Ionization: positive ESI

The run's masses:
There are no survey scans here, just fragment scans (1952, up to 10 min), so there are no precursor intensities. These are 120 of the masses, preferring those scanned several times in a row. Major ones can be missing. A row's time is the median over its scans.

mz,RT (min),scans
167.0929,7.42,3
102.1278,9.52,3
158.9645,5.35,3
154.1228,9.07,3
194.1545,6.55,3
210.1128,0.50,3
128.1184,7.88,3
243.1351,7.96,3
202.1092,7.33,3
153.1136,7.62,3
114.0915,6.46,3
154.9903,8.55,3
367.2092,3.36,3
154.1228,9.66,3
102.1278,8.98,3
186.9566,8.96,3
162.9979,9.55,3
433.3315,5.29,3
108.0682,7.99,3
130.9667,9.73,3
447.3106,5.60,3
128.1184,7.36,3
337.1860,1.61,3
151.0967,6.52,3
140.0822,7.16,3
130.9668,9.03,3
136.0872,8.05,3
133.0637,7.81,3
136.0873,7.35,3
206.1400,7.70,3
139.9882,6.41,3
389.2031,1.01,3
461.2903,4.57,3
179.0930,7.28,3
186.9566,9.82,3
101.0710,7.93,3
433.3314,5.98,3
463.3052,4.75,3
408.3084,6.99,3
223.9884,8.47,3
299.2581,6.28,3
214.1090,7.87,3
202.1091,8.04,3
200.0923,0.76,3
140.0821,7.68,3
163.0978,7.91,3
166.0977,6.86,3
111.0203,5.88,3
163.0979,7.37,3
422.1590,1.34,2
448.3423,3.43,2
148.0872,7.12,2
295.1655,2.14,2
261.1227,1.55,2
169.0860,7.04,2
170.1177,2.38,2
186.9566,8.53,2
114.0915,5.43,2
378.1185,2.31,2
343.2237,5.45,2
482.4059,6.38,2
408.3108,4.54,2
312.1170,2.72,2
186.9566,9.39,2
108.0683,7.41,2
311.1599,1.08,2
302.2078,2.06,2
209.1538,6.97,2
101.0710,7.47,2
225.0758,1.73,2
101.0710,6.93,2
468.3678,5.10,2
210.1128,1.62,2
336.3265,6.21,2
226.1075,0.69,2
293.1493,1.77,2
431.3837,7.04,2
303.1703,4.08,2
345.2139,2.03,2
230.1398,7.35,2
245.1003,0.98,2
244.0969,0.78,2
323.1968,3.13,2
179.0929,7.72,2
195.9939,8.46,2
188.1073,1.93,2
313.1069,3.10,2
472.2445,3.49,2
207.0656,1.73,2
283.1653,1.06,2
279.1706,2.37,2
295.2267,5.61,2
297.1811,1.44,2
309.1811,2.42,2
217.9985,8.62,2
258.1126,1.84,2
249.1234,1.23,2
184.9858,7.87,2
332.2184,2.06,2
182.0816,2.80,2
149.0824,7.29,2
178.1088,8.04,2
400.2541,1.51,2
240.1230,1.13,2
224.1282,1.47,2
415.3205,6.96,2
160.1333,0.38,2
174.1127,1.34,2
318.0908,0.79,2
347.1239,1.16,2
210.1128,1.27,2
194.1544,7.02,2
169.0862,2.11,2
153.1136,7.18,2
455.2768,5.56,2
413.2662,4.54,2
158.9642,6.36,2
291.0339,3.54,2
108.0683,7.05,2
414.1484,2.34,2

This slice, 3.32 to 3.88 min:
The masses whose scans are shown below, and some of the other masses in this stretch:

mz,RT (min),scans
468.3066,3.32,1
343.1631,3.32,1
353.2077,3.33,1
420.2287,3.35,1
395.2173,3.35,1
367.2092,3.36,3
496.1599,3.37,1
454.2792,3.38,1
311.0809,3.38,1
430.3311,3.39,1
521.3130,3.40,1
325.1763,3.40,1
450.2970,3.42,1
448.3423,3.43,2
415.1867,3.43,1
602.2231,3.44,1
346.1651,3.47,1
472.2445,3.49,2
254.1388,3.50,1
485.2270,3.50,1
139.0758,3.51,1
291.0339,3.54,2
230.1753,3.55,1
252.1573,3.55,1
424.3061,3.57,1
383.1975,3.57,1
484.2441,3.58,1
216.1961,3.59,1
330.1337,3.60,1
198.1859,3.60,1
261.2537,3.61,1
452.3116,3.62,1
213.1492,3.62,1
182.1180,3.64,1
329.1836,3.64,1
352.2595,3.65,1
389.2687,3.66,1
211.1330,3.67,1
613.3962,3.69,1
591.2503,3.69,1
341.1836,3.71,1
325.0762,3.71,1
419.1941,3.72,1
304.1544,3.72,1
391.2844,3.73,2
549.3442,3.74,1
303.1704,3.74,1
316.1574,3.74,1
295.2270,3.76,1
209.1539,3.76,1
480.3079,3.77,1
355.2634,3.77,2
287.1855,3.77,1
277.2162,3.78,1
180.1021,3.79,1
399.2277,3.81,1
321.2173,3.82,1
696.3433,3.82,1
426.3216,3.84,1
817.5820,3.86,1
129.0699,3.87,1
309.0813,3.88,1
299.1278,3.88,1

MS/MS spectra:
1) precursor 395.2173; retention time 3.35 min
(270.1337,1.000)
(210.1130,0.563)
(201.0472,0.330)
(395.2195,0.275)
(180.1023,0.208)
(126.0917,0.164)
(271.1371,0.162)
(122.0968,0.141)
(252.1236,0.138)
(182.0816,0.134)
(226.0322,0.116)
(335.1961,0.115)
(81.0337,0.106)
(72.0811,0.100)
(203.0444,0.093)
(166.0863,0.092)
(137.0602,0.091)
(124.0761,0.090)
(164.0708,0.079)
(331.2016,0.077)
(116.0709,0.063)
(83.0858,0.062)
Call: Losses from the precursor: C2H4O2 to 335.1961. Low-mass fragments fit 137.0602 C8H9O2+, 126.0917 C7H12NO+, 124.0761 C7H10NO+, 122.0968 C8H12N+, 116.0709 C5H10NO2+, 83.0858 C6H11+, 81.0337 C5H5O+, 72.0811 C4H10N+.

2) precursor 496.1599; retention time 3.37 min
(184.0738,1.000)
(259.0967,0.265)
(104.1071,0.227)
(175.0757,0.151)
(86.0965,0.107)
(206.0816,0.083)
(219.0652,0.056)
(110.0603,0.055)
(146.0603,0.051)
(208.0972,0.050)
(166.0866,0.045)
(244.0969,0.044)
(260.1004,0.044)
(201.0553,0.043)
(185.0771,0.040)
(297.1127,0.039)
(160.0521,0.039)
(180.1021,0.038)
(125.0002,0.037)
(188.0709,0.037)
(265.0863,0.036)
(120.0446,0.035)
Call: Candidate ion formulas, none certain: C26H26NO9+, score 0.79. Under C26H26NO9+: assigned product ions: 259.0967 C15H15O4+, 244.0969 C14H14NO3+, 219.0652 C12H11O4+, 208.0972 C11H14NO3+, 206.0816 C11H12NO3+, 201.0553 C12H9O3+, 175.0757 C11H11O2+, 166.0866 C9H12NO2+, 146.0603 C9H8NO+, 110.0603 C6H8NO+, 104.1071 C5H14NO+, 86.0965 C5H12N+.

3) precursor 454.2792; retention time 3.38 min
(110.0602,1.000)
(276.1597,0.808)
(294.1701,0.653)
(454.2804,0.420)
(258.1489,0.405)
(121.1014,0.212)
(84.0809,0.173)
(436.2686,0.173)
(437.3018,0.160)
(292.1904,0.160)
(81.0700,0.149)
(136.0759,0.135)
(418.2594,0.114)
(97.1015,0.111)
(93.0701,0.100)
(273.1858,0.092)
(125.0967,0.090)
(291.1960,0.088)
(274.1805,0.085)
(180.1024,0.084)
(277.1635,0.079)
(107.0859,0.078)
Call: Candidate ion formulas, none certain: C24H40NO7+, score 0.84. Under C24H40NO7+: assigned product ions: 436.2686 C24H38NO6+, 418.2594 C24H36NO5+, 294.1701 C16H24NO4+, 292.1904 C17H26NO3+, 291.1960 C18H27O3+, 276.1597 C16H22NO3+, 274.1805 C17H24NO2+, 273.1858 C18H25O2+, 180.1024 C10H14NO2+, 136.0759 C8H10NO+, 125.0967 C8H13O+, 121.1014 C9H13+, 110.0602 C6H8NO+, 107.0859 C8H11+, 97.1015 C7H13+, 93.0701 C7H9+, 84.0809 C5H10N+, 81.0700 C6H9+. Losses from the precursor: H2O to 436.2686, 2 H2O to 418.2594.

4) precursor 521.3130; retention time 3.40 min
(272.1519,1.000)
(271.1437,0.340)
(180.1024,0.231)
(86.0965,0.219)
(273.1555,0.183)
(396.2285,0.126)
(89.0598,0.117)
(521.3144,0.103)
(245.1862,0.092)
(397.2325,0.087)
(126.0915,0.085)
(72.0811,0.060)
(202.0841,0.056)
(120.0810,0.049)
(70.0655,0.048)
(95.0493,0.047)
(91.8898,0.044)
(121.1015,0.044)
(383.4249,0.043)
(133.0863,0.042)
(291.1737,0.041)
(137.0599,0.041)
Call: Low-mass fragments fit 126.0915 C7H12NO+, 89.0598 C4H9O2+, 86.0965 C5H12N+, 72.0811 C4H10N+. Possible markers: 86.0965 (leucine or isoleucine immonium).

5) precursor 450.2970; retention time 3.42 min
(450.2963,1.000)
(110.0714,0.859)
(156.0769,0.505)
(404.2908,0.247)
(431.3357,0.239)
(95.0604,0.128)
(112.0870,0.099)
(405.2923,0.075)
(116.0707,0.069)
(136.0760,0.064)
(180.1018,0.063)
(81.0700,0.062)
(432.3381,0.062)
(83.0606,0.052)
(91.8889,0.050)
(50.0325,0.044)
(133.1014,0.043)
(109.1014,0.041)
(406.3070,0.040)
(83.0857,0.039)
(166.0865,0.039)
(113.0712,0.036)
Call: Likely formula C24H39N3O5 ([M+H]+, ion C24H40N3O5+). This scan alone may not settle the call. Confidence 0.80.
Annotated peaks: 81.0700 C6H9+; 83.0606 C4H7N2+; 83.0857 C6H11+; 95.0604 C5H7N2+; 109.1014 C8H13+; 110.0714 C5H8N3+; 112.0870 C5H10N3+; 113.0712 C5H9N2O+; 116.0707 C5H10NO2+; 133.1014 C10H13+; 136.0760 C8H10NO+; 156.0769 C6H10N3O2+; 166.0865 C9H12NO2+; 180.1018 C10H14NO2+; 404.2908 C23H38N3O3+ loss of CH2O2; 406.3070 C23H40N3O3+ loss of CO2; 450.2963 C24H40N3O5+ precursor

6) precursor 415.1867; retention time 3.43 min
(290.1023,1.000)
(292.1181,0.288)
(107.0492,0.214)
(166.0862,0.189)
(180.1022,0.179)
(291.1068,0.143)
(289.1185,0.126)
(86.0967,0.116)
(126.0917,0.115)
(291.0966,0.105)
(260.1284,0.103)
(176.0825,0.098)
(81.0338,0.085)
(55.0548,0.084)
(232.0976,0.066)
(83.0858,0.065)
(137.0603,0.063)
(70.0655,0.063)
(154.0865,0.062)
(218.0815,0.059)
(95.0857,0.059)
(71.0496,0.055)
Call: Best ion formula, uncertain: C22H27N2O6+. Confidence 0.61.
Annotated peaks: 55.0548 C4H7+; 70.0655 C4H8N+; 71.0496 C4H7O+; 81.0338 C5H5O+; 83.0858 C6H11+; 86.0967 C5H12N+; 95.0857 C7H11+; 107.0492 C7H7O+; 126.0917 C7H12NO+; 137.0603 C8H9O2+; 154.0865 C8H12NO2+; 166.0862 C9H12NO2+; 180.1022 C10H14NO2+; 218.0815 C12H12NO3+ loss of C10H15NO3; 232.0976 C13H14NO3+ loss of C9H13NO3; 260.1284 C15H18NO3+ loss of C7H9NO3; 289.1185 C15H17N2O4+ loss of C7H10O2; 290.1023 C15H16NO5+ loss of C7H11NO; 292.1181 C15H18NO5+ loss of C7H9NO

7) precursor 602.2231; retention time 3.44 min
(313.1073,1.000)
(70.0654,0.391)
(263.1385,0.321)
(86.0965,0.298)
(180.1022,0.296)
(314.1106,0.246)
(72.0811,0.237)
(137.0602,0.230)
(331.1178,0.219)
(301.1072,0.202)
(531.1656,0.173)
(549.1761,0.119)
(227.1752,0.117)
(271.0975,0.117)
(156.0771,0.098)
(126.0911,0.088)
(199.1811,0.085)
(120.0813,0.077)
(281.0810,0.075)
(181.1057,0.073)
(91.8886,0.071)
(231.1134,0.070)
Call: Best ion formula, uncertain: C30H36NO12+. This scan alone may not settle the call. Confidence 0.78.
Annotated peaks: 137.0602 C8H9O2+; 180.1022 C10H14NO2+; 271.0975 C16H15O4+; 281.0810 C17H13O4+; 301.1072 C17H17O5+; 313.1073 C18H17O5+; 331.1178 C18H19O6+; 531.1656 C30H27O9+; 549.1761 C30H29O10+ loss of 2 H2O + NH3

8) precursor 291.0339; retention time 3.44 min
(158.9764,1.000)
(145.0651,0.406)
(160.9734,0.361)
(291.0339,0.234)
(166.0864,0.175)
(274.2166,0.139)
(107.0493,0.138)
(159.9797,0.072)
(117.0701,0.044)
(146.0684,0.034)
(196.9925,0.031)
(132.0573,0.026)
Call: Best ion formula, uncertain: C16H13Cl2O+. Confidence 0.89.
Annotated peaks: 107.0493 C7H7O+ loss of C9H6Cl2; 117.0701 C9H9+ loss of C7H4Cl2O; 145.0651 C10H9O+ loss of C6H4Cl2; 158.9764 C7H5Cl2+ loss of C9H8O; 291.0339 C16H13Cl2O+ precursor

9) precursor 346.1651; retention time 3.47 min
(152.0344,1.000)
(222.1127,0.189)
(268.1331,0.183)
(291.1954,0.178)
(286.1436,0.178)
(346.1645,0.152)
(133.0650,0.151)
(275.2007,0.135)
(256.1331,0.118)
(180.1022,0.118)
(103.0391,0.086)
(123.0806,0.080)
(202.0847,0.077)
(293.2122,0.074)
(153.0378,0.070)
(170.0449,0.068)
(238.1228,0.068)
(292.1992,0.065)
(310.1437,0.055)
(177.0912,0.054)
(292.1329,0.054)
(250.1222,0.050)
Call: Likely formula C19H23NO5 ([M+H]+, ion C19H24NO5+). Confidence 0.78.
Annotated peaks: 103.0391 C4H7O3+; 123.0806 C8H11O+; 133.0650 C9H9O+; 152.0344 C7H6NO3+ loss of C12H18O2; 170.0449 C7H8NO4+ loss of C12H16O; 177.0912 C11H13O2+ loss of C8H11NO3; 180.1022 C10H14NO2+ loss of C9H10O3; 222.1127 C12H16NO3+ loss of C7H8O2; 238.1228 C16H16NO+ loss of C3H8O4; 250.1222 C17H16NO+; 256.1331 C16H18NO2+ loss of C3H6O3; 268.1331 C17H18NO2+ loss of C2H6O3; 286.1436 C17H20NO3+ loss of C2H4O2; 292.1329 C19H18NO2+ loss of 3 H2O; 310.1437 C19H20NO3+ loss of 2 H2O; 346.1645 C19H24NO5+ precursor

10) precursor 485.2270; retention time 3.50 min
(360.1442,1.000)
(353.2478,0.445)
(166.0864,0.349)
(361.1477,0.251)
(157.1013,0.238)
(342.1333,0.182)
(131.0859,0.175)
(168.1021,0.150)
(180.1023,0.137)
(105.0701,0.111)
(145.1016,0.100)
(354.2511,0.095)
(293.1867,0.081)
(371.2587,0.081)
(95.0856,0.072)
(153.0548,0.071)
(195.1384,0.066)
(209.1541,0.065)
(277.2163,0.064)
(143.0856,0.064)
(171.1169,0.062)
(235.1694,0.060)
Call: Low-mass fragments fit 171.1169 C13H15+, 157.1013 C12H13+, 153.0548 C8H9O3+, 145.1016 C11H13+, 143.0856 C11H11+, 131.0859 C10H11+, 105.0701 C8H9+, 95.0856 C7H11+.

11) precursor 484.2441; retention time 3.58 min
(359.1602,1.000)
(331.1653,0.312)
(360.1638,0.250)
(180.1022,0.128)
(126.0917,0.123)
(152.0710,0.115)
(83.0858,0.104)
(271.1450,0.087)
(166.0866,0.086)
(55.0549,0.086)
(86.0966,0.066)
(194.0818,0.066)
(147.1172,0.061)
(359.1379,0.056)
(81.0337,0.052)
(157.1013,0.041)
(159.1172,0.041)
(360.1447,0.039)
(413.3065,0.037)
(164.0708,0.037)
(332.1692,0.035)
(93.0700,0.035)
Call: The ion is C26H34N3O6+. Confidence 0.98. Class: Tetrapyrroles and derivatives.
Annotated peaks: 55.0549 C4H7+; 81.0337 C5H5O+; 83.0858 C6H11+; 86.0966 C5H12N+; 126.0917 C7H12NO+; 147.1172 C11H15+; 152.0710 C8H10NO2+; 157.1013 C12H13+; 159.1172 C12H15+; 166.0866 C9H12NO2+; 180.1022 C10H14NO2+; 194.0818 C10H12NO3+; 271.1450 C16H19N2O2+; 331.1653 C18H23N2O4+ loss of C8H11NO2; 359.1602 C19H23N2O5+ loss of C7H11NO

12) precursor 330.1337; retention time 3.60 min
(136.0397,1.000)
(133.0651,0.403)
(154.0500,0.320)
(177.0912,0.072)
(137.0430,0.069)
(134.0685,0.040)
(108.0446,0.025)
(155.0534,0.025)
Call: The ion is C18H20NO5+. Confidence 1.00. Class: Benzene and substituted derivatives.
Annotated peaks: 133.0651 C9H9O+ loss of C9H11NO4; 136.0397 C7H6NO2+ loss of C11H14O3; 154.0500 C7H8NO3+ loss of C11H12O2; 177.0912 C11H13O2+ loss of C7H7NO3

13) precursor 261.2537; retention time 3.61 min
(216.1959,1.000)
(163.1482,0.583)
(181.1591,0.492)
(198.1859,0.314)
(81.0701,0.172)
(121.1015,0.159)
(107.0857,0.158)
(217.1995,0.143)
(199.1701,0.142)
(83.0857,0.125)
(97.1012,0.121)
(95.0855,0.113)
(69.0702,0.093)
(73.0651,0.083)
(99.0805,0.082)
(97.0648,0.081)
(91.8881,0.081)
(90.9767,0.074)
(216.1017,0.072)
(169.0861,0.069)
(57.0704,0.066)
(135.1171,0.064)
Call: Best ion formula, uncertain: C14H33N2O2+. Confidence 0.53.
Annotated peaks: 57.0704 C4H9+; 69.0702 C5H9+; 73.0651 C4H9O+ loss of C10H24N2O; 81.0701 C6H9+; 83.0857 C6H11+; 95.0855 C7H11+; 97.0648 C6H9O+; 97.1012 C7H13+; 99.0805 C6H11O+; 107.0857 C8H11+; 121.1015 C9H13+; 135.1171 C10H15+; 198.1859 C12H24NO+; 216.1959 C12H26NO2+ loss of C2H7N

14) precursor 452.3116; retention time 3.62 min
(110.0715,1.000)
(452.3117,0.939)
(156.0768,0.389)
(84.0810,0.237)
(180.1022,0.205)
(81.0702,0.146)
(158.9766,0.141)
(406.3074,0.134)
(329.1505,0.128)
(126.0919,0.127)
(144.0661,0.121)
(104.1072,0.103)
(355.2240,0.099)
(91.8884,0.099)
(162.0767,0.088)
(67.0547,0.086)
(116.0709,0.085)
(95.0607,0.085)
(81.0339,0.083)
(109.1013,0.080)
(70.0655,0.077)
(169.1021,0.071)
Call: Best ion formula, uncertain: C24H42N3O5+. Confidence 0.80.
Structure candidates for C24H41N3O5 [M+H]+, most likely first: O=C(O)CCCCCCCCCCCCCCCCC(=O)NC(Cc1cnc[nH]1)C(=O)O (in silico) 0.11; other 0.89
Annotated peaks: 67.0547 C5H7+; 70.0655 C4H8N+; 81.0339 C5H5O+; 81.0702 C6H9+; 84.0810 C5H10N+; 95.0607 C5H7N2+; 104.1072 C5H14NO+; 109.1013 C8H13+; 110.0715 C5H8N3+; 116.0709 C5H10NO2+; 126.0919 C7H12NO+; 144.0661 C6H10NO3+; 156.0768 C6H10N3O2+; 162.0767 C6H12NO4+; 169.1021 C13H13+; 180.1022 C10H14NO2+; 355.2240 C18H31N2O5+ loss of C6H11N; 406.3074 C23H40N3O3+ loss of CH2O2; 452.3117 C24H42N3O5+ precursor

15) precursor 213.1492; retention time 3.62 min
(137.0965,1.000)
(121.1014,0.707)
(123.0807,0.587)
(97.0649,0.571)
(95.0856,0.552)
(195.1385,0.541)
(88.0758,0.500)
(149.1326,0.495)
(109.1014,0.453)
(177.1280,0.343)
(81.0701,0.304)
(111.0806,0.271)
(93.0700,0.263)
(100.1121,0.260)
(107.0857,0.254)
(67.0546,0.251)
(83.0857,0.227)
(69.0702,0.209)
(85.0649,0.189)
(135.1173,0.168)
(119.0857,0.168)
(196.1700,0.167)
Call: Likely formula C12H20O3 ([M+H]+, ion C12H21O3+). Confidence 0.95.
Annotated peaks: 67.0546 C5H7+ loss of C7H14O3; 69.0702 C5H9+ loss of C7H12O3; 81.0701 C6H9+ loss of C6H12O3; 83.0857 C6H11+ loss of C6H10O3; 85.0649 C5H9O+ loss of C7H12O2; 93.0700 C7H9+ loss of C5H12O3; 95.0856 C7H11+ loss of C5H10O3; 97.0649 C6H9O+ loss of C6H12O2; 107.0857 C8H11+ loss of C4H10O3; 109.1014 C8H13+ loss of C4H8O3; 111.0806 C7H11O+ loss of C5H10O2; 119.0857 C9H11+; 121.1014 C9H13+ loss of C3H8O3; 123.0807 C8H11O+ loss of C4H10O2; 135.1173 C10H15+ loss of C2H6O3; 137.0965 C9H13O+ loss of C3H8O2; 149.1326 C11H17+ loss of CH2O2 + H2O; 177.1280 C12H17O+ loss of 2 H2O; 195.1385 C12H19O2+ loss of H2O

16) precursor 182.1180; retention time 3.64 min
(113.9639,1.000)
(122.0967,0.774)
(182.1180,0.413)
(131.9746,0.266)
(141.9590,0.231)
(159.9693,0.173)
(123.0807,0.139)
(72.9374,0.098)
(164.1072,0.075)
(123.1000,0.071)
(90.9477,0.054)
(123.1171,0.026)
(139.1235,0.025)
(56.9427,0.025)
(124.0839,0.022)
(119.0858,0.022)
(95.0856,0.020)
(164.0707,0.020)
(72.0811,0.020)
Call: Likely formula C10H15NO2 ([M+H]+, ion C10H16NO2+). Much of the strong signal is not assigned to this ion.

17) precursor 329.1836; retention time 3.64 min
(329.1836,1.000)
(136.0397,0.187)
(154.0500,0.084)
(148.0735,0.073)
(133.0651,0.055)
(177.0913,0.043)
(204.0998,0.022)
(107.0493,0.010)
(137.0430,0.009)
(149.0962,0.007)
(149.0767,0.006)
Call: Best ion formula, uncertain: C17H26N2NaO3+. This scan alone may not settle the call. Confidence 0.79.
Annotated peaks: 107.0493 C7H7O+; 133.0651 C9H9O+ loss of C8H17N2NaO2; 136.0397 C7H6NO2+ loss of C10H20NNaO; 148.0735 C7H11NNaO+ loss of C10H15NO2; 154.0500 C7H8NO3+ loss of C10H18NNa; 177.0913 C11H13O2+ loss of C6H13N2NaO; 204.0998 C10H15NNaO2+ loss of C7H11NO; 329.1836 C17H26N2NaO3+ precursor

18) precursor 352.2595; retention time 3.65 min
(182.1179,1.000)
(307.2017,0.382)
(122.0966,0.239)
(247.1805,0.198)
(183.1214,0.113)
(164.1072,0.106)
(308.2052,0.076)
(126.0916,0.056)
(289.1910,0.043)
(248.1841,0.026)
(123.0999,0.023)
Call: Best ion formula, uncertain: C19H34N3O3+. Confidence 0.82.
Annotated peaks: 122.0966 C8H12N+; 126.0916 C7H12NO+; 164.1072 C10H14NO+ loss of C9H20N2O2; 182.1179 C10H16NO2+ loss of C9H18N2O; 247.1805 C15H23N2O+ loss of C4H11NO2; 289.1910 C17H25N2O2+; 307.2017 C17H27N2O3+ loss of C2H7N

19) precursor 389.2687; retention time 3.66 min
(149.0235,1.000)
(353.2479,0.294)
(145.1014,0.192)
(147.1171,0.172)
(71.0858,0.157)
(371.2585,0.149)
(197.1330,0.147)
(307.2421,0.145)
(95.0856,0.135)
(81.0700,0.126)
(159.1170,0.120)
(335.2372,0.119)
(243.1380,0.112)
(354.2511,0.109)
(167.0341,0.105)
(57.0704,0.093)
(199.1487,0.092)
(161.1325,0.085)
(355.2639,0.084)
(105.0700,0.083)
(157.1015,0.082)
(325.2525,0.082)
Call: Likely formula C24H36O4 ([M+H]+, ion C24H37O4+). Confidence 0.81. Class: Steroids and steroid derivatives.
Structure candidates for C24H36O4 [M+H]+, most likely first: 3,12-Diketocholanic acid, CC(CCC(=O)O)C1CCC2C3CCC4CC(=O)CCC4(C)C3CC(=O)C12C 0.46; 7,12-Dioxo-5beta-cholan-24-oic acid, CC(CCC(=O)O)C1CCC2C3C(=O)CC4CCCCC4(C)C3CC(=O)C12C 0.04; other 0.50
Annotated peaks: 57.0704 C4H9+; 71.0858 C5H11+; 81.0700 C6H9+; 95.0856 C7H11+; 105.0700 C8H9+; 145.1014 C11H13+; 147.1171 C11H15+; 149.0235 C8H5O3+; 157.1015 C12H13+; 159.1170 C12H15+; 161.1325 C12H17+; 167.0341 C8H7O4+; 197.1330 C15H17+ loss of C9H20O4; 199.1487 C15H19+ loss of C9H18O4; 243.1380 C16H19O2+ loss of C8H18O2; 307.2421 C23H31+; 325.2525 C23H33O+ loss of CH2O2 + H2O; 335.2372 C24H31O+ loss of 3 H2O; 353.2479 C24H33O2+ loss of 2 H2O; 371.2585 C24H35O3+ loss of H2O

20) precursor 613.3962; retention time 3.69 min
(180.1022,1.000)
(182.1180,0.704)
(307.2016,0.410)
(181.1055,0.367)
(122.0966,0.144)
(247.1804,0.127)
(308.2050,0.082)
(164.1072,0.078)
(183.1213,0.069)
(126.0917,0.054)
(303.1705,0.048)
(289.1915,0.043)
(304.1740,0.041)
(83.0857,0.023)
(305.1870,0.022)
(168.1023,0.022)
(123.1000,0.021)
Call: Candidate ion formulas, none certain: C34H53N4O6+, score 0.17. Low-mass fragments fit 164.1072 C10H14NO+, 126.0917 C7H12NO+, 122.0966 C8H12N+.

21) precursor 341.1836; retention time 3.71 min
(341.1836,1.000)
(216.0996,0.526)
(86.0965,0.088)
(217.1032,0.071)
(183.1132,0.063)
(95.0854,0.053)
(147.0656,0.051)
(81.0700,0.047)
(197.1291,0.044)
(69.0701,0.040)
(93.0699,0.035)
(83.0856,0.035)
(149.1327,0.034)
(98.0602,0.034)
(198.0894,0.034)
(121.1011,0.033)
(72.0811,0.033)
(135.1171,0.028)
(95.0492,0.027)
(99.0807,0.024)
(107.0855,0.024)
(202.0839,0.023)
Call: Likely formula C18H26N2O3 ([M+Na]+, ion C18H26N2NaO3+). Confidence 0.79.
Annotated peaks: 69.0701 C5H9+; 72.0811 C4H10N+; 81.0700 C6H9+; 83.0856 C6H11+; 86.0965 C5H12N+; 93.0699 C7H9+; 95.0492 C6H7O+; 95.0854 C7H11+; 98.0602 C5H8NO+; 99.0807 C6H11O+; 107.0855 C8H11+; 121.1011 C9H13+; 135.1171 C10H15+; 149.1327 C11H17+ loss of C7H9N2NaO3; 183.1132 C9H15N2O2+ loss of C9H11NaO; 197.1291 C10H17N2O2+ loss of C8H9NaO; 198.0894 C11H13NNaO+ loss of C7H13NO2; 202.0839 C10H13NNaO2+ loss of C8H13NO; 216.0996 C11H15NNaO2+ loss of C7H11NO; 341.1836 C18H26N2NaO3+ precursor

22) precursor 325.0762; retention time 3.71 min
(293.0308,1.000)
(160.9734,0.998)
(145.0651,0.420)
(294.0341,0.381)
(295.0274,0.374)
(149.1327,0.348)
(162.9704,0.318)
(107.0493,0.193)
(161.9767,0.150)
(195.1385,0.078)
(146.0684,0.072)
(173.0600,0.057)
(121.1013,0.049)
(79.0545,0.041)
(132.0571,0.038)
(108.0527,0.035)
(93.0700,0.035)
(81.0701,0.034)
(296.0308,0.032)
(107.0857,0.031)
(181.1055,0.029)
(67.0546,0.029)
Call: Low-mass fragments fit 107.0493 C7H7O+.

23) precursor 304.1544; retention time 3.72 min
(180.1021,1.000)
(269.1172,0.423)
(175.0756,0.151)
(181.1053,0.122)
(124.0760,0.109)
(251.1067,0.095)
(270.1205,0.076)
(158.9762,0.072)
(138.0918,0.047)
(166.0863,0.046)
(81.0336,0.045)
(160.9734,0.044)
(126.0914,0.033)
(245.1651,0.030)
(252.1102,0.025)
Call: The ion is C17H22NO4+. Confidence 1.00.
Annotated peaks: 81.0336 C5H5O+; 166.0863 C9H12NO2+ loss of C8H10O2; 175.0756 C11H11O2+ loss of C6H11NO2; 180.1021 C10H14NO2+ loss of C7H8O2; 251.1067 C17H15O2+ loss of 2 H2O + NH3; 269.1172 C17H17O3+ loss of H2O + NH3

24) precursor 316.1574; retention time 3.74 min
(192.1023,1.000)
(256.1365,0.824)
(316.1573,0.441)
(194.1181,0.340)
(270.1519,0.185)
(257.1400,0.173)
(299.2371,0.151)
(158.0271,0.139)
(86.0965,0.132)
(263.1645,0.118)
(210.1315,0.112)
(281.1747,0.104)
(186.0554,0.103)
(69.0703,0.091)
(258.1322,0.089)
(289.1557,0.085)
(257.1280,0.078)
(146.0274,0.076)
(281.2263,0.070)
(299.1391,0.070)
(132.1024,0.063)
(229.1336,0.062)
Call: Candidate ion formulas, none certain: C15H26NO4S+, score 0.77. If right, neutral C15H25NO4S, [M+H]+. Under C15H26NO4S+: peaks explained: 270.1519 C14H24NO2S+, 256.1365 C13H22NO2S+, 210.1315 C12H20NS+, 194.1181 C11H16NO2+, 192.1023 C11H14NO2+, 158.0271 C6H8NO2S+, 146.0274 C5H8NO2S+, 132.1024 C6H14NO2+, 86.0965 C5H12N+, 69.0703 C5H9+. Losses from the precursor: CH2O2 to 270.1519, C2H4O2 to 256.1365.

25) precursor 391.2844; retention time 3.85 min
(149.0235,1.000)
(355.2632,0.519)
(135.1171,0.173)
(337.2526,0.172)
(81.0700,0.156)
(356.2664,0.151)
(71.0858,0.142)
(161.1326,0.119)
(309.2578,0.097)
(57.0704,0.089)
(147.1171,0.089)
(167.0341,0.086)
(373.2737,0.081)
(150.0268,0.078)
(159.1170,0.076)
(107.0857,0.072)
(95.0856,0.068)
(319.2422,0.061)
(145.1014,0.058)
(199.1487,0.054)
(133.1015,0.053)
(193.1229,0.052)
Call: The ion is C24H39O4+. Confidence 1.00. Class: Steroids and steroid derivatives.
Annotated peaks: 57.0704 C4H9+; 71.0858 C5H11+; 81.0700 C6H9+; 95.0856 C7H11+; 107.0857 C8H11+; 133.1015 C10H13+; 135.1171 C10H15+; 145.1014 C11H13+; 147.1171 C11H15+; 149.0235 C8H5O3+; 159.1170 C12H15+; 161.1326 C12H17+; 167.0341 C8H7O4+; 193.1229 C12H17O2+ loss of C12H22O2; 199.1487 C15H19+ loss of C9H20O4; 309.2578 C23H33+; 319.2422 C24H31+; 337.2526 C24H33O+ loss of 3 H2O; 355.2632 C24H35O2+ loss of 2 H2O; 373.2737 C24H37O3+ loss of H2O

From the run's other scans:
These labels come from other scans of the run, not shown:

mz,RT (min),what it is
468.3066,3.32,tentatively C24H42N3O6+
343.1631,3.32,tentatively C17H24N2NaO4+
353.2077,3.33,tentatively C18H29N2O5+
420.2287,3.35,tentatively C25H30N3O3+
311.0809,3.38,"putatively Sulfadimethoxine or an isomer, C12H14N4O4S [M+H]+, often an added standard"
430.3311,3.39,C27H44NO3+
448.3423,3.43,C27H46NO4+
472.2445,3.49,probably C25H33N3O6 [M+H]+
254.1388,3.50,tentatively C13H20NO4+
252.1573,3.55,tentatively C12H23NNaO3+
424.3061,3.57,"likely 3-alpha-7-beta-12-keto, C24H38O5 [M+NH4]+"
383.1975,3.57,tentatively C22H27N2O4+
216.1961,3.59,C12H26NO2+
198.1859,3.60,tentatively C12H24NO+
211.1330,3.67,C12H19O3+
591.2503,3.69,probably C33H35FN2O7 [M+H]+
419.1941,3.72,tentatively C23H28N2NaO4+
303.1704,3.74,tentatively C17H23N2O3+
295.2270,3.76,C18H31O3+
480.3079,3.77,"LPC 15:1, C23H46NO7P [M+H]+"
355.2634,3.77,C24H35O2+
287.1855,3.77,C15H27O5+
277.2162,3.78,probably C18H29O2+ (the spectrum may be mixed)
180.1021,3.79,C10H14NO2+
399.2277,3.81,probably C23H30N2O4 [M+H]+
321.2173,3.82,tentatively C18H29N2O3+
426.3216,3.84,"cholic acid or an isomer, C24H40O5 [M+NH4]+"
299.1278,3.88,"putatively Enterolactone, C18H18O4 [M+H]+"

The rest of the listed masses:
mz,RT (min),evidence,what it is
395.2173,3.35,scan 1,unassigned
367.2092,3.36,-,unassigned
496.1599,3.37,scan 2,unassigned
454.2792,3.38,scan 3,unassigned
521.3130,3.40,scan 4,unassigned
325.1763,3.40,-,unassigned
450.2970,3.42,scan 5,probably C24H39N3O5 [M+H]+
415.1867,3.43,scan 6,tentatively C22H27N2O6+
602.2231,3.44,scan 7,tentatively C30H36NO12+
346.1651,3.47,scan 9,probably C19H23NO5 [M+H]+
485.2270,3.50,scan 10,unassigned
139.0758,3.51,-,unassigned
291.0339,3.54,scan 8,tentatively C16H13Cl2O+
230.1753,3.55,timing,probably [M+NH4]+ of the molecule that gives 213.1492 (C12H20O3)
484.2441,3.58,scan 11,C26H34N3O6+
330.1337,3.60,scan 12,C18H20NO5+
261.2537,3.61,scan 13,tentatively C14H33N2O2+
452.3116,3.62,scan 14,tentatively C24H42N3O5+
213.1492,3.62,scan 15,probably C12H20O3 [M+H]+
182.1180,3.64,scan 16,probably C10H15NO2 [M+H]+ (the spectrum may be mixed)
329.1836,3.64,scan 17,tentatively C17H26N2NaO3+
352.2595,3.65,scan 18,tentatively C19H34N3O3+
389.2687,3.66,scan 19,probably C24H36O4 [M+H]+
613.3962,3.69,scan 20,unassigned
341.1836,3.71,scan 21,probably C18H26N2O3 [M+Na]+
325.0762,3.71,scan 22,unassigned
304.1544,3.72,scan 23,C17H22NO4+
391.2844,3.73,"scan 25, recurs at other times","C24H39O4+ (perhaps background, or a peak's tail)"
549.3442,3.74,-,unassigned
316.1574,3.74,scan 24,unassigned
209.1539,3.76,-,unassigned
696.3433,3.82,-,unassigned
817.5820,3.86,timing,probably [2M+H]+ of the molecule that gives 426.3216 (cholic acid or an isomer)
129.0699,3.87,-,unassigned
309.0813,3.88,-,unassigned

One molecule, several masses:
- At 3.62 min, 2 masses probably come from one molecule, C12H20O3: 213.1492 [M+H]+ and 230.1753 [M+NH4]+.
- At 3.84 min, 2 masses probably come from one molecule, cholic acid or an isomer (C24H40O5): 426.3216 [M+NH4]+ and 817.5820 [2M+H]+.